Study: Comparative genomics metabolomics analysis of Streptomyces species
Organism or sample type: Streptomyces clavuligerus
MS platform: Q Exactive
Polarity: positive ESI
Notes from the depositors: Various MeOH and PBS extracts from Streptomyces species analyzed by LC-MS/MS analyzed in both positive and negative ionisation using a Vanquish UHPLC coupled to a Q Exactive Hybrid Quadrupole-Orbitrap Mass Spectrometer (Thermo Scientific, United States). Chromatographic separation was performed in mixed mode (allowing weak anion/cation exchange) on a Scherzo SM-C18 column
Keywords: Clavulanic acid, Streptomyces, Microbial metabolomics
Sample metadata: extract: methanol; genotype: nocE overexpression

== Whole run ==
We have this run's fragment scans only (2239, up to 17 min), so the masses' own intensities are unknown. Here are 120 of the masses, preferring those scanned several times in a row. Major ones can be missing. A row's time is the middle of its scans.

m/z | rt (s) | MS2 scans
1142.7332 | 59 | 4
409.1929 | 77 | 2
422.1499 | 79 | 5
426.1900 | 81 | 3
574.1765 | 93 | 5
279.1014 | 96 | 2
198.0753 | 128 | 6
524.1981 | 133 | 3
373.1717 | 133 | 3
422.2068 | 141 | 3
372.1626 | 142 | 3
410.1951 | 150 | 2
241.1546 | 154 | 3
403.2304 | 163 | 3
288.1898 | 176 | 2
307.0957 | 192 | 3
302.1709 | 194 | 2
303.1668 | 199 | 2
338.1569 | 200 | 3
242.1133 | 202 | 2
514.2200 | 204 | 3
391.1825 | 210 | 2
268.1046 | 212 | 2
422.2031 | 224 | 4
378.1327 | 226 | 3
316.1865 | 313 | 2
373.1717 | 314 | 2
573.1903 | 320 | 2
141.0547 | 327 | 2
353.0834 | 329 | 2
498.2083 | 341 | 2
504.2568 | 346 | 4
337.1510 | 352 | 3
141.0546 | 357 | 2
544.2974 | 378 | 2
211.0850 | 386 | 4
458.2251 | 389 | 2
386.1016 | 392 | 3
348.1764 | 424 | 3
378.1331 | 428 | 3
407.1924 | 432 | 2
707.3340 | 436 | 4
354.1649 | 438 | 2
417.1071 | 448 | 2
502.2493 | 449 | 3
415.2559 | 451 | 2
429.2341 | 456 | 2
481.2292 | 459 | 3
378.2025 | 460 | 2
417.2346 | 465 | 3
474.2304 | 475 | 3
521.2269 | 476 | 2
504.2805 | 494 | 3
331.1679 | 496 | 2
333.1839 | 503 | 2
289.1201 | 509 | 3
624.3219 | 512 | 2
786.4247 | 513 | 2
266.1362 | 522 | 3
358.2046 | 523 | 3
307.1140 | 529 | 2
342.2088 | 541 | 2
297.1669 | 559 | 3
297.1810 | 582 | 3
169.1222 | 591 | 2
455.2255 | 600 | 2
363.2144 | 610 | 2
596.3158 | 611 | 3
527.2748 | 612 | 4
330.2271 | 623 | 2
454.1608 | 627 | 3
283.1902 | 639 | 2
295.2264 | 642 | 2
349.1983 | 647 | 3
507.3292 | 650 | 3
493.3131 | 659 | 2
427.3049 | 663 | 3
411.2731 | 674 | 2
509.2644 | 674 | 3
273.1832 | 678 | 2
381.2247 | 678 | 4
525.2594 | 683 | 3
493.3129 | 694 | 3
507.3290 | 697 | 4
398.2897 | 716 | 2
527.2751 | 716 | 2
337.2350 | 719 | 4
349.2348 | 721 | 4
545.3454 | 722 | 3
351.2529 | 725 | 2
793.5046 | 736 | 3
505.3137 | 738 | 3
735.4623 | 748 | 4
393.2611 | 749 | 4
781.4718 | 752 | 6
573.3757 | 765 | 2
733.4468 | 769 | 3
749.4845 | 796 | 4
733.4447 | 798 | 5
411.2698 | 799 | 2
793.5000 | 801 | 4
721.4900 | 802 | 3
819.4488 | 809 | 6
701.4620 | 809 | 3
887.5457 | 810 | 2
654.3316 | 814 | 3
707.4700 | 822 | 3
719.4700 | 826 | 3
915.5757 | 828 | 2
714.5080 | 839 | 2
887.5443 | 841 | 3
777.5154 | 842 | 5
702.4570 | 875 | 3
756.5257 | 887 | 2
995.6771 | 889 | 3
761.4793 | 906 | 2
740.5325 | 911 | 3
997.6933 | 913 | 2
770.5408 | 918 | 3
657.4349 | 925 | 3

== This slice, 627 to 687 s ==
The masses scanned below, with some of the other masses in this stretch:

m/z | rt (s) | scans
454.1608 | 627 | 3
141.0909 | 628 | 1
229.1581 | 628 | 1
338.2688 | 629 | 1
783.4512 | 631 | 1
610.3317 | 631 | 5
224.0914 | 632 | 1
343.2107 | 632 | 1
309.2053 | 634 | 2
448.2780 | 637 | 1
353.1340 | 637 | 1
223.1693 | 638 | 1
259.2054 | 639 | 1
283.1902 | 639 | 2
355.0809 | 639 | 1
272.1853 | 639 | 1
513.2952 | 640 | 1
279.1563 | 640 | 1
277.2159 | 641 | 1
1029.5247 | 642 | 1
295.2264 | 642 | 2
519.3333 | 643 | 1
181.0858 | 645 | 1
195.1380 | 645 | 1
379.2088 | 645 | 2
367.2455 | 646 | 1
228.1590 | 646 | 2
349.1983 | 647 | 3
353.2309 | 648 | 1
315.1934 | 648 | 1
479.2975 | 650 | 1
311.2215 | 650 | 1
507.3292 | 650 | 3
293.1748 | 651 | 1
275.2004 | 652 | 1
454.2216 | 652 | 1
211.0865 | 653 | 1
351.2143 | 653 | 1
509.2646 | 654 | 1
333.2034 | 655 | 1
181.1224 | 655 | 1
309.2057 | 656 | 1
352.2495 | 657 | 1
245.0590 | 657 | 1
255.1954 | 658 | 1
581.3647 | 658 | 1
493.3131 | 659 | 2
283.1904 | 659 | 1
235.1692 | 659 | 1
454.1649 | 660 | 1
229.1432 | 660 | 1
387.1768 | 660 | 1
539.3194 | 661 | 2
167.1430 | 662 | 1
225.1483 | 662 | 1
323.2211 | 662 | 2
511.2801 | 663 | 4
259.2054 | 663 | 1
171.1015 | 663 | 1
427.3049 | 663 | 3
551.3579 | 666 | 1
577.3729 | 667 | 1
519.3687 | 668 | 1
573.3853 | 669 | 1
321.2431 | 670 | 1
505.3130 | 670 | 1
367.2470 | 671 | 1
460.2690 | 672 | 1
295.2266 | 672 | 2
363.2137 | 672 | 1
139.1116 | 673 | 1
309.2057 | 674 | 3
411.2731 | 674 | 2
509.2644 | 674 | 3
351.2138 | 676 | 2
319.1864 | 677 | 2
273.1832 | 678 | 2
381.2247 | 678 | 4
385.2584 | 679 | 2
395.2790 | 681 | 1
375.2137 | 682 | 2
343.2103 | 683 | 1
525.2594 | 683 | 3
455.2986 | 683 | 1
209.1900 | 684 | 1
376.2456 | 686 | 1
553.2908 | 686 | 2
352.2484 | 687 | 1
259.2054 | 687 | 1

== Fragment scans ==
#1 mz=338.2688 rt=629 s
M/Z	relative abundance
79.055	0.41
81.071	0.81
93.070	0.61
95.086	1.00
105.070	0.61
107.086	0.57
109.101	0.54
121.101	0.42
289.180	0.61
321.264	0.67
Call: Ion formula C20H36NO3+; adduct and structure open. Estimated probability 1.00.
Peak formulas, by exact mass: 79.055: C6H7+ | 81.071: C6H9+ | 93.070: C7H9+ | 95.086: C7H11+ | 105.070: C8H9+ | 107.086: C8H11+ | 109.101: C8H13+ | 121.101: C9H13+

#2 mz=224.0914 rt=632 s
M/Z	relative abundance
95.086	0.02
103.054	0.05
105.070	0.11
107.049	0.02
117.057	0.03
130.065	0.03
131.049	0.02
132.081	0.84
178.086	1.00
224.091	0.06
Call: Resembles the [M+H]+ spectrum of a known compound (CC(C)CC(NC(Cc1ccccc1)C(=O)O)C(=O)O, m/z 280.1543); the precursor differs by -C4H8. (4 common, 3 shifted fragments) Formula C11H13NO4, [M+H]+. The scaffold is a hypothesis.
Peak formulas, by exact mass: 103.054: C8H7+ | 105.070: C8H9+ | 131.049: C9H7O+ | 132.081: C9H10N+ | 178.086: C10H12NO2+ | 224.091: C11H14NO4+ precursor

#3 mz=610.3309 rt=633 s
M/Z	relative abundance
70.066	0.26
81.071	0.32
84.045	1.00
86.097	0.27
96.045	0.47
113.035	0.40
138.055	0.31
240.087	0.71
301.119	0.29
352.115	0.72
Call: Low-mass fragments fit 138.055 C7H8NO2+, 113.035 C4H5N2O2+, 96.045 C5H6NO+, 86.097 C5H12N+, 84.045 C4H6NO+. Often a marker: 86.097 (leucine or isoleucine immonium), 84.045 (glutamate or glutamine fragment); isomers are possible. No formula scored well. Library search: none.

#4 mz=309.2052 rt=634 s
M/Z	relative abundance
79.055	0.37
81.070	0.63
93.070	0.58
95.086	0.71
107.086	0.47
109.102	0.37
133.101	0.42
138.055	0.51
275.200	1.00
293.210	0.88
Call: Ion formula C18H29O4+; adduct and structure open. Estimated probability 0.99.
Peak formulas, by exact mass: 79.055: C6H7+ | 81.070: C6H9+ | 93.070: C7H9+ | 95.086: C7H11+ | 107.086: C8H11+ | 109.102: C8H13+ | 133.101: C10H13+

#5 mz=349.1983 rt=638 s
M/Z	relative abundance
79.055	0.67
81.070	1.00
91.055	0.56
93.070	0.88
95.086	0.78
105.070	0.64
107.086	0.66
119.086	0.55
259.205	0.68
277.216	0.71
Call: C18H30NaO5+; most likely C18H30O5 as [M+Na]+. No structure assigned. Estimated probability 0.83. Class: Prenol lipids. A better scan would help confirm this.
Peak formulas, by exact mass: 79.055: C6H7+ | 81.070: C6H9+ | 91.055: C7H7+ | 93.070: C7H9+ | 95.086: C7H11+ | 105.070: C8H9+ | 107.086: C8H11+ | 119.086: C9H11+

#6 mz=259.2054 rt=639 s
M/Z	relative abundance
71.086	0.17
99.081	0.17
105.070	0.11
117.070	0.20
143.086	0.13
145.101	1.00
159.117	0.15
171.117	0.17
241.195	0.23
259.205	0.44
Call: Ion formula C18H27O+; adduct and structure open. Estimated probability 1.00. Class: Fatty Acyls.
Peak formulas, by exact mass: 71.086: C5H11+ | 99.081: C6H11O+ | 105.070: C8H9+ | 117.070: C9H9+ | 143.086: C11H11+ | 145.101: C11H13+ | 159.117: C12H15+ | 171.117: C13H15+ | 241.195: C18H25+ | 259.205: C18H27O+ precursor

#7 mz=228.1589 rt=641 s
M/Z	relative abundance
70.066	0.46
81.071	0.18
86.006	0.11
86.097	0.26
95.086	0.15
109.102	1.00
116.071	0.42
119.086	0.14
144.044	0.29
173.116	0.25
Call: Ion formula probably C12H22NO3+. Estimated probability 0.59.
Peak formulas, by exact mass: 70.066: C4H8N+ | 81.071: C6H9+ | 86.097: C5H12N+ | 95.086: C7H11+ | 109.102: C8H13+ | 116.071: C5H10NO2+ | 119.086: C9H11+

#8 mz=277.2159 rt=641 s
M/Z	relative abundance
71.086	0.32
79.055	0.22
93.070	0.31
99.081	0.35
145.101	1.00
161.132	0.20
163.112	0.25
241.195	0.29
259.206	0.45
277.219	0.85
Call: Level 3: C18H28O2 | [M+H]+ | FA 18:4 or isomer. Compound class: fatty acid.
Peak formulas, by exact mass: 79.055: C6H7+ | 93.070: C7H9+ | 99.081: C6H11O+ | 145.101: C11H13+ | 161.132: C12H17+ | 163.112: C11H15O+ | 241.195: C18H25+ | 259.206: C18H27O+ | 277.219: C18H29O2+ precursor

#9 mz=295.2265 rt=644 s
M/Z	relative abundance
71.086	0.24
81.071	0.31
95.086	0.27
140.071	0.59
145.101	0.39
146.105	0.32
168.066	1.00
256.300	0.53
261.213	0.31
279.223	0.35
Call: C18H31O3+; most likely C18H30O3 as [M+H]+. No structure assigned. Some main peaks are unassigned, so the spectrum may be mixed.

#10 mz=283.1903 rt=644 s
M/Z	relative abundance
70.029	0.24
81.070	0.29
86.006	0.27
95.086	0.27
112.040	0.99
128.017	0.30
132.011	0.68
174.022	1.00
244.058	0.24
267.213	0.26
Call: Ion formula C16H27O4+; adduct and structure open. A better scan would help confirm this. Some main peaks are unassigned, so the spectrum may be mixed.

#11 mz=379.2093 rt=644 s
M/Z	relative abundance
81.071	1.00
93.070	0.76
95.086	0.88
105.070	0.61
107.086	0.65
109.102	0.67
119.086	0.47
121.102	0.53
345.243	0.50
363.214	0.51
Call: Low-mass fragments fit 121.102 C9H13+, 119.086 C9H11+, 109.102 C8H13+, 107.086 C8H11+, 105.070 C8H9+, 95.086 C7H11+, 93.070 C7H9+. No formula scored well. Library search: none.

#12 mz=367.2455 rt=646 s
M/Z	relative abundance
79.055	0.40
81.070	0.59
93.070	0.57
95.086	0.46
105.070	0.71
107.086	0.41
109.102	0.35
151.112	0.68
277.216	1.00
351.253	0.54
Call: Low-mass fragments fit 151.112 C10H15O+, 109.102 C8H13+, 107.086 C8H11+, 105.070 C8H9+, 95.086 C7H11+, 93.070 C7H9+, 81.070 C6H9+, 79.055 C6H7+. Candidate ion formulas, none certain: C19H36NaO5+, score 0.11. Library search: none.

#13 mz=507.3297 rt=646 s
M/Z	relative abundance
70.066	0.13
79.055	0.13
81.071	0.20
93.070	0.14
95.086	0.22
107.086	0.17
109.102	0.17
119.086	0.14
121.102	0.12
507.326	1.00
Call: Low-mass fragments fit 121.102 C9H13+, 119.086 C9H11+, 109.102 C8H13+, 107.086 C8H11+, 95.086 C7H11+, 93.070 C7H9+, 81.071 C6H9+. No formula scored well. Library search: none.

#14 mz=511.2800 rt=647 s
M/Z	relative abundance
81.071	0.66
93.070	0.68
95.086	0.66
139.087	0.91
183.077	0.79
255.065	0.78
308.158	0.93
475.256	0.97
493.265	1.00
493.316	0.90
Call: C29H39N2O6+; most likely C29H38N2O6 as [M+H]+. No structure assigned. Estimated probability 0.92.
Peak formulas, by exact mass: 81.071: C6H9+ | 93.070: C7H9+ | 95.086: C7H11+ | 139.087: C7H11N2O+ | 183.077: C8H11N2O3+ | 255.065: C15H11O4+

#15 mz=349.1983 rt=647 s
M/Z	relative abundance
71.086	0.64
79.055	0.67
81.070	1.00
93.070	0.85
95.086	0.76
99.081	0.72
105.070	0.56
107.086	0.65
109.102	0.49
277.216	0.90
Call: C18H30NaO5+; most likely C18H30O5 as [M+Na]+. No structure assigned. Estimated probability 0.92. Class: Prenol lipids. A better scan would help confirm this.
Peak formulas, by exact mass: 71.086: C5H11+ | 79.055: C6H7+ | 81.070: C6H9+ | 93.070: C7H9+ | 95.086: C7H11+ | 99.081: C6H11O+ | 105.070: C8H9+ | 107.086: C8H11+ | 109.102: C8H13+

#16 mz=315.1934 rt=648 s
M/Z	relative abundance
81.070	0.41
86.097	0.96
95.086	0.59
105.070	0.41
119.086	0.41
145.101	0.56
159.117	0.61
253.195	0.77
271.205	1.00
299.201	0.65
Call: Low-mass fragments fit 159.117 C12H15+, 145.101 C11H13+, 119.086 C9H11+, 105.070 C8H9+, 95.086 C7H11+, 86.097 C5H12N+, 81.070 C6H9+. Often a marker: 86.097 (leucine or isoleucine immonium); isomers are possible. No formula scored well. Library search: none.

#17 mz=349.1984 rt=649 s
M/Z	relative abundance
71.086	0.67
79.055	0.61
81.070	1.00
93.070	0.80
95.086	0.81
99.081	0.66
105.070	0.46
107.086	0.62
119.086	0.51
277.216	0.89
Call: C18H30NaO5+; most likely C18H30O5 as [M+Na]+. No structure assigned. Estimated probability 0.92. Class: Prenol lipids. A better scan would help confirm this.
Peak formulas, by exact mass: 71.086: C5H11+ | 79.055: C6H7+ | 81.070: C6H9+ | 93.070: C7H9+ | 95.086: C7H11+ | 99.081: C6H11O+ | 105.070: C8H9+ | 107.086: C8H11+ | 119.086: C9H11+

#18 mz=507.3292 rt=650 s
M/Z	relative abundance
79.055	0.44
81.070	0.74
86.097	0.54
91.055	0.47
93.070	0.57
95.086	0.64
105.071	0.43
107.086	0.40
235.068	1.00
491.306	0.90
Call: Low-mass fragments fit 107.086 C8H11+, 105.071 C8H9+, 95.086 C7H11+, 93.070 C7H9+, 91.055 C7H7+, 86.097 C5H12N+, 81.070 C6H9+. Often a marker: 91.055 (benzyl or tropylium), 86.097 (leucine or isoleucine immonium); isomers are possible. No formula scored well. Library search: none.

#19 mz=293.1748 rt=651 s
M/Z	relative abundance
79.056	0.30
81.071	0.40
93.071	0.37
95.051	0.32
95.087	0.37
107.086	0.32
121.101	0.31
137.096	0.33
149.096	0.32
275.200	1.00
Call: Ion formula C17H25O4+; adduct and structure open. May be an in-source fragment. Estimated probability 0.96.
Peak formulas, by exact mass: 107.086: C8H11+ | 121.101: C9H13+ | 137.096: C9H13O+ | 149.096: C10H13O+

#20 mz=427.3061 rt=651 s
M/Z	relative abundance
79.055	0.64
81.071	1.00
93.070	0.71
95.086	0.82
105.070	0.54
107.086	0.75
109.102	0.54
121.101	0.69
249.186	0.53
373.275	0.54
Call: Neutral losses: 3 H2O to 373.275. Low-mass fragments fit 121.101 C9H13+, 109.102 C8H13+, 107.086 C8H11+, 105.070 C8H9+, 95.086 C7H11+, 93.070 C7H9+. No formula scored well. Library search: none.

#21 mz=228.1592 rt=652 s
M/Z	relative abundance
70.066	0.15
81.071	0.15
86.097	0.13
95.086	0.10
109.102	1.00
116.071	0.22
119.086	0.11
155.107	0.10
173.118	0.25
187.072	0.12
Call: Ion formula probably C12H22NO3+. Estimated probability 0.59.
Peak formulas, by exact mass: 70.066: C4H8N+ | 81.071: C6H9+ | 86.097: C5H12N+ | 95.086: C7H11+ | 109.102: C8H13+ | 116.071: C5H10NO2+ | 119.086: C9H11+ | 155.107: C9H15O2+ | 173.118: C9H17O3+

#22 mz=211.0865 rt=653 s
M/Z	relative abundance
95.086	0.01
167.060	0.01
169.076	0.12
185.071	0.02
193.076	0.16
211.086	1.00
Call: Likely 1-acetyl beta carboline, CC(=O)c1nccc2c1[nH]c1ccccc12 (C13H10N2O, [M+H]+). Estimated probability 0.74.
Peak formulas, by exact mass: 169.076: C11H9N2+ | 185.071: C11H9N2O+ | 193.076: C13H9N2+ | 211.086: C13H11N2O+ precursor
Possible structures for C13H10N2O [M+H]+ (probability): 1-acetyl beta carboline, CC(=O)c1nccc2c1[nH]c1ccccc12 0.74 | 1-(9H-pyrido[3,4-b]indol-4-yl)ethanone, CC(=O)c1cncc2[nH]c3ccccc3c12 0.05 | something else 0.21

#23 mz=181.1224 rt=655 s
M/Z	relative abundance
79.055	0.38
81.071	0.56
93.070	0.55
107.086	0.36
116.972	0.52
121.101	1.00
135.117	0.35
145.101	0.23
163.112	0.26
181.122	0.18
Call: C11H17O2+; most likely C11H16O2 as [M+H]+. No structure assigned. Estimated probability 0.80.
Peak formulas, by exact mass: 79.055: C6H7+ | 81.071: C6H9+ | 93.070: C7H9+ | 107.086: C8H11+ | 121.101: C9H13+ | 135.117: C10H15+ | 145.101: C11H13+ | 163.112: C11H15O+ | 181.122: C11H17O2+ precursor

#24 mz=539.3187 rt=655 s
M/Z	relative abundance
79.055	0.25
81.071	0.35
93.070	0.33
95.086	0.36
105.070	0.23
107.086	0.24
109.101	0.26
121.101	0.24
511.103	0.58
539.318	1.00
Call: Low-mass fragments fit 121.101 C9H13+, 109.101 C8H13+, 107.086 C8H11+, 105.070 C8H9+, 95.086 C7H11+, 93.070 C7H9+, 79.055 C6H7+. No formula scored well. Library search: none.

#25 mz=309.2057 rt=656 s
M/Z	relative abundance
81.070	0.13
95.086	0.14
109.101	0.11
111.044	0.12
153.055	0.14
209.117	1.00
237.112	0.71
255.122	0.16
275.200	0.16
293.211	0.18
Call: Ion formula C18H29O4+; adduct and structure open. A better scan would help confirm this. Estimated probability 0.97.
Peak formulas, by exact mass: 81.070: C6H9+ | 95.086: C7H11+ | 109.101: C8H13+ | 111.044: C6H7O2+ | 153.055: C8H9O3+ | 209.117: C12H17O3+ | 237.112: C13H17O4+

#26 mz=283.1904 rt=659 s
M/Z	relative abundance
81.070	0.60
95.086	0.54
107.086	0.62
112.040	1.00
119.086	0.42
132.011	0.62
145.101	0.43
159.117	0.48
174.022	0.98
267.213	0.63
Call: C16H27O4+; most likely C16H26O4 as [M+H]+. No structure assigned. A better scan would help confirm this. Estimated probability 0.77.
Peak formulas, by exact mass: 81.070: C6H9+ | 95.086: C7H11+ | 107.086: C8H11+ | 119.086: C9H11+ | 145.101: C11H13+

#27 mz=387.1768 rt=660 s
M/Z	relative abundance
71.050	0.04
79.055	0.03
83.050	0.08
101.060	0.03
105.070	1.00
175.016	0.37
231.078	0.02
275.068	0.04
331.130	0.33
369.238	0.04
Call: Low-mass fragments fit 105.070 C8H9+, 83.050 C5H7O+. Candidate ion formulas, none certain: C15H32O9P+, score 0.10. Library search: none.

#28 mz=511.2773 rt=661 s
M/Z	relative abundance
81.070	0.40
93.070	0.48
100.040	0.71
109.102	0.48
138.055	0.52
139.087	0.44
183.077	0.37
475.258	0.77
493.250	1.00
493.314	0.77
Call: Neutral losses: 2 H2O to 475.258. Low-mass fragments fit 139.087 C7H11N2O+, 138.055 C7H8NO2+, 109.102 C8H13+, 100.040 C4H6NO2+, 93.070 C7H9+, 81.070 C6H9+. No formula scored well. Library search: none.

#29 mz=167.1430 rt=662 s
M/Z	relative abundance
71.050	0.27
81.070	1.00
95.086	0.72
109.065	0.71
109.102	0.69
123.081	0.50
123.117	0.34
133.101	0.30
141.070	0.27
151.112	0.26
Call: Low-mass fragments fit 151.112 C10H15O+, 123.117 C9H15+, 123.081 C8H11O+, 109.102 C8H13+, 109.065 C7H9O+, 95.086 C7H11+, 81.070 C6H9+. No formula scored well. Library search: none.

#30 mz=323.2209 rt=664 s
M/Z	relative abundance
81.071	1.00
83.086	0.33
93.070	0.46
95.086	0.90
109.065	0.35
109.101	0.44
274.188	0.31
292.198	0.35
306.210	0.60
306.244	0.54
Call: Low-mass fragments fit 109.101 C8H13+, 109.065 C7H9O+, 95.086 C7H11+, 93.070 C7H9+, 83.086 C6H11+. No formula scored well. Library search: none.

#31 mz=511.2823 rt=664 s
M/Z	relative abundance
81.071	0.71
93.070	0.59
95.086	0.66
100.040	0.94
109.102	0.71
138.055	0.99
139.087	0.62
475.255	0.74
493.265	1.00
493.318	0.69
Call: C29H39N2O6+; most likely C29H38N2O6 as [M+H]+. No structure assigned. Estimated probability 0.90.
Peak formulas, by exact mass: 81.071: C6H9+ | 93.070: C7H9+ | 95.086: C7H11+ | 100.040: C4H6NO2+ | 109.102: C8H13+ | 138.055: C7H8NO2+ | 139.087: C7H11N2O+

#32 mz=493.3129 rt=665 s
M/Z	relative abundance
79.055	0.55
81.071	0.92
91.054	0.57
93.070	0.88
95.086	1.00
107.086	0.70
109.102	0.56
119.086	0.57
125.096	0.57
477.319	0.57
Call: Low-mass fragments fit 125.096 C8H13O+, 119.086 C9H11+, 109.102 C8H13+, 107.086 C8H11+, 95.086 C7H11+, 93.070 C7H9+, 91.054 C7H7+, 79.055 C6H7+. Often a marker: 91.054 (benzyl or tropylium); isomers are possible. No formula scored well. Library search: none.

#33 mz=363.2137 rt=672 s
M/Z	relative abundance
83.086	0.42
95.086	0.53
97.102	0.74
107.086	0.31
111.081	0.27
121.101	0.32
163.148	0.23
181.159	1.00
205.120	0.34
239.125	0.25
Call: Ion formula probably C19H32NaO5+. This ion alone may not settle the call. Estimated probability 0.87.
Peak formulas, by exact mass: 83.086: C6H11+ | 95.086: C7H11+ | 97.102: C7H13+ | 107.086: C8H11+ | 111.081: C7H11O+ | 121.101: C9H13+ | 163.148: C12H19+ | 181.159: C12H21O+ | 205.120: C11H18NaO2+ | 239.125: C11H20NaO4+

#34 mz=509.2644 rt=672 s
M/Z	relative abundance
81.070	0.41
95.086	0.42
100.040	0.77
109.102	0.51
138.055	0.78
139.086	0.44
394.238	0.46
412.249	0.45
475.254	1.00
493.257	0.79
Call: C29H37N2O6+; most likely C29H36N2O6 as [M+H]+. No structure assigned. Estimated probability 0.87.
Peak formulas, by exact mass: 81.070: C6H9+ | 95.086: C7H11+ | 100.040: C4H6NO2+ | 109.102: C8H13+ | 138.055: C7H8NO2+ | 139.086: C7H11N2O+ | 394.238: C25H32NO3+ | 412.249: C25H34NO4+

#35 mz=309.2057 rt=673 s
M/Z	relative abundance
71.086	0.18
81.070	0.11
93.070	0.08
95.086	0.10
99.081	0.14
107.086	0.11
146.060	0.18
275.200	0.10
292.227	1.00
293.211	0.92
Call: Ion formula probably C18H29O4+.

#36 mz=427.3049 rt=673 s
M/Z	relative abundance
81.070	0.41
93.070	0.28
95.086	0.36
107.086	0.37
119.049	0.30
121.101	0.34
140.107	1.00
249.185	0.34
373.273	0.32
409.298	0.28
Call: C24H43O6+; most likely C24H42O6 as [M+H]+. No structure assigned. Estimated probability 0.75.
Peak formulas, by exact mass: 81.070: C6H9+ | 93.070: C7H9+ | 95.086: C7H11+ | 107.086: C8H11+ | 119.049: C8H7O+ | 121.101: C9H13+ | 249.185: C16H25O2+ | 373.273: C24H37O3+

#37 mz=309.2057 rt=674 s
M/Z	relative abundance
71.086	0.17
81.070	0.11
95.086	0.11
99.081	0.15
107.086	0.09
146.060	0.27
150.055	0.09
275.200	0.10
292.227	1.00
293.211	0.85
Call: Ion formula probably C18H29O4+.

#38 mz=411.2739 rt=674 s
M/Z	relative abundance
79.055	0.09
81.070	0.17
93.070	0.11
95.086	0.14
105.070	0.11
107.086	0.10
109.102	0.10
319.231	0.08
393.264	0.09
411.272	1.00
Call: Neutral losses: H2O to 393.264. Low-mass fragments fit 109.102 C8H13+, 107.086 C8H11+, 105.070 C8H9+, 95.086 C7H11+, 93.070 C7H9+, 81.070 C6H9+, 79.055 C6H7+. No formula scored well. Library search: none.

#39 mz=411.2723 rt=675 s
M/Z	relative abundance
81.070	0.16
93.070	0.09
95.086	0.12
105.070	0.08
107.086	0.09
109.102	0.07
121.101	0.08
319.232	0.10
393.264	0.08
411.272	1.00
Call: Low-mass fragments fit 121.101 C9H13+, 109.102 C8H13+, 107.086 C8H11+, 105.070 C8H9+, 95.086 C7H11+, 93.070 C7H9+, 81.070 C6H9+. No formula scored well. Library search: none.

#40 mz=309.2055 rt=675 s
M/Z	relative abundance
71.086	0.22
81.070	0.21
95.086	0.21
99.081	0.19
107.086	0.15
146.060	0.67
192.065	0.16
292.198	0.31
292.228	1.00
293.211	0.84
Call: Ion formula probably C18H29O4+.

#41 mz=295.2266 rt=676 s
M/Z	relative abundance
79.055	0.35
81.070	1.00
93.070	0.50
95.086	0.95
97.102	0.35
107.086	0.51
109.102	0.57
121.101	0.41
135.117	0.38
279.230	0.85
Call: Low-mass fragments fit 135.117 C10H15+, 121.101 C9H13+, 109.102 C8H13+, 107.086 C8H11+, 97.102 C7H13+, 95.086 C7H11+, 93.070 C7H9+, 81.070 C6H9+, 79.055 C6H7+. No formula scored well. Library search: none.

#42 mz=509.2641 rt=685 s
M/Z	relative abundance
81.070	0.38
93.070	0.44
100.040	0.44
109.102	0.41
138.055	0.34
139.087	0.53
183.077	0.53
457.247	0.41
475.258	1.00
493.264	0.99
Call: Ion formula C29H37N2O6+; adduct and structure open. Estimated probability 0.99. Class: Prenol lipids.
Peak formulas, by exact mass: 81.070: C6H9+ | 93.070: C7H9+ | 100.040: C4H6NO2+ | 109.102: C8H13+ | 138.055: C7H8NO2+ | 139.087: C7H11N2O+ | 183.077: C8H11N2O3+ | 457.247: C26H35NO6+•

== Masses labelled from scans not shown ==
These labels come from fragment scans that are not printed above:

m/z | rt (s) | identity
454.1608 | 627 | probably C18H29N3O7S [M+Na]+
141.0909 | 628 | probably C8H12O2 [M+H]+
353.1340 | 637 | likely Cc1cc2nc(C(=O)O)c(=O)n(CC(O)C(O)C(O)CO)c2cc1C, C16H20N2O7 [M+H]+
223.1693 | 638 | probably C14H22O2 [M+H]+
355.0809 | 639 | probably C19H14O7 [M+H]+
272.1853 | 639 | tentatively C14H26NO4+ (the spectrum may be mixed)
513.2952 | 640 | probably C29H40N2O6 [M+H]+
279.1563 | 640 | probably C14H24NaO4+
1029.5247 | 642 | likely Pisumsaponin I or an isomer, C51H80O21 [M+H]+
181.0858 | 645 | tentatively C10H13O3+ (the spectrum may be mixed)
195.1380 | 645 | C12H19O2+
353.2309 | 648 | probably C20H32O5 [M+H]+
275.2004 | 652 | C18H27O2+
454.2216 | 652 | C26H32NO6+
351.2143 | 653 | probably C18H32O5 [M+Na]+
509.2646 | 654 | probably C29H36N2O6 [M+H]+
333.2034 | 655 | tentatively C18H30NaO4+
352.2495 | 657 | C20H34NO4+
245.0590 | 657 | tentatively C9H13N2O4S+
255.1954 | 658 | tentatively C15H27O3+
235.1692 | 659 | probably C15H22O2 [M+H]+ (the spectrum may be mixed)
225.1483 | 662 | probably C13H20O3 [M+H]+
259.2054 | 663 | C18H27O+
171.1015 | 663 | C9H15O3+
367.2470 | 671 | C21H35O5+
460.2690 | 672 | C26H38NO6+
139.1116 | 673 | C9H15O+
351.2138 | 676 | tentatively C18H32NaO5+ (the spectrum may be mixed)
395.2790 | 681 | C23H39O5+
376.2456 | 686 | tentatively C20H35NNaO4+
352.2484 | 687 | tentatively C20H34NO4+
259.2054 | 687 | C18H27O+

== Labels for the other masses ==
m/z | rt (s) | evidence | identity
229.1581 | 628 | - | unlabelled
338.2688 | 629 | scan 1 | C20H36NO3+
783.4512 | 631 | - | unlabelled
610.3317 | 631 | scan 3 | unlabelled
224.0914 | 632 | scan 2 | probably C11H13NO4 [M+H]+
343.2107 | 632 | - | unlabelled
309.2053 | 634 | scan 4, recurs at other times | C18H29O4+ (perhaps background, or a peak's tail)
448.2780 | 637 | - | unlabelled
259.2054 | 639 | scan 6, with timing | probably [M+H-H2O]+ of the molecule that gives 277.2159 (tentatively FA 18:4 or an isomer)
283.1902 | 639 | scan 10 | probably C16H27O4+ (the spectrum may be mixed)
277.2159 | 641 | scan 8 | tentatively FA 18:4 or an isomer, C18H28O2 [M+H]+
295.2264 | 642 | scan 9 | probably C18H30O3 [M+H]+ (the spectrum may be mixed)
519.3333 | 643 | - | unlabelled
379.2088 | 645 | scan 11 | unlabelled
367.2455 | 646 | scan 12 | unlabelled
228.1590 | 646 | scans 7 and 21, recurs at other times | tentatively C12H22NO3+ (perhaps background, or a peak's tail)
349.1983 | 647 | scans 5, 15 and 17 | probably C18H30O5 [M+Na]+
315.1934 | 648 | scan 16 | unlabelled
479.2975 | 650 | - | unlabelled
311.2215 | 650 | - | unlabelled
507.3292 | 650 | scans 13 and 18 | unlabelled
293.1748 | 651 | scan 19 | probably C17H25O4+
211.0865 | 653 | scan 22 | likely 1-acetyl beta carboline, C13H10N2O [M+H]+
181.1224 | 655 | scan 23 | probably C11H16O2 [M+H]+
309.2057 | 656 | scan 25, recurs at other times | probably C18H29O4+ (perhaps background, or a peak's tail)
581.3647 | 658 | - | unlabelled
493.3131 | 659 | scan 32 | unlabelled
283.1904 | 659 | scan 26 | probably C16H26O4 [M+H]+
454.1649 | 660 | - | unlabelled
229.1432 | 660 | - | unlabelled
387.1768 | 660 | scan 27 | unlabelled
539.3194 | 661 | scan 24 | unlabelled
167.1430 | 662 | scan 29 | unlabelled
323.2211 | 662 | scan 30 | unlabelled
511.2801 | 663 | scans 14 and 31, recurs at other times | probably C29H38N2O6 [M+H]+ (perhaps background, or a peak's tail)
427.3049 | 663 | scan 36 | probably C24H42O6 [M+H]+
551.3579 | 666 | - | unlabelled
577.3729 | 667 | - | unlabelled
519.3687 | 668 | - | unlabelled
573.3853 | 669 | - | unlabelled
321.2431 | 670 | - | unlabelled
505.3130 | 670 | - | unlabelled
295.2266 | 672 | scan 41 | unlabelled
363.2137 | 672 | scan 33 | tentatively C19H32NaO5+
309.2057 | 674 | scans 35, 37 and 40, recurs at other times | tentatively C18H29O4+ (perhaps background, or a peak's tail)
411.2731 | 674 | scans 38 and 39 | unlabelled
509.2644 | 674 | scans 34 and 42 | probably C29H36N2O6 [M+H]+
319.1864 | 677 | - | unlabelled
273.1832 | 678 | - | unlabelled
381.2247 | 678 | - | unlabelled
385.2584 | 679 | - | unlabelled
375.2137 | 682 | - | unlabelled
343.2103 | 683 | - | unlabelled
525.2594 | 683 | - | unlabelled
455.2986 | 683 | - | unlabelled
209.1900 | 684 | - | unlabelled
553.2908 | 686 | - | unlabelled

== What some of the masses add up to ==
- At 641 s, 2 masses probably come from one molecule, tentatively FA 18:4 or an isomer (C18H28O2): 277.2159 [M+H]+ and 259.2054 [M+H-H2O]+.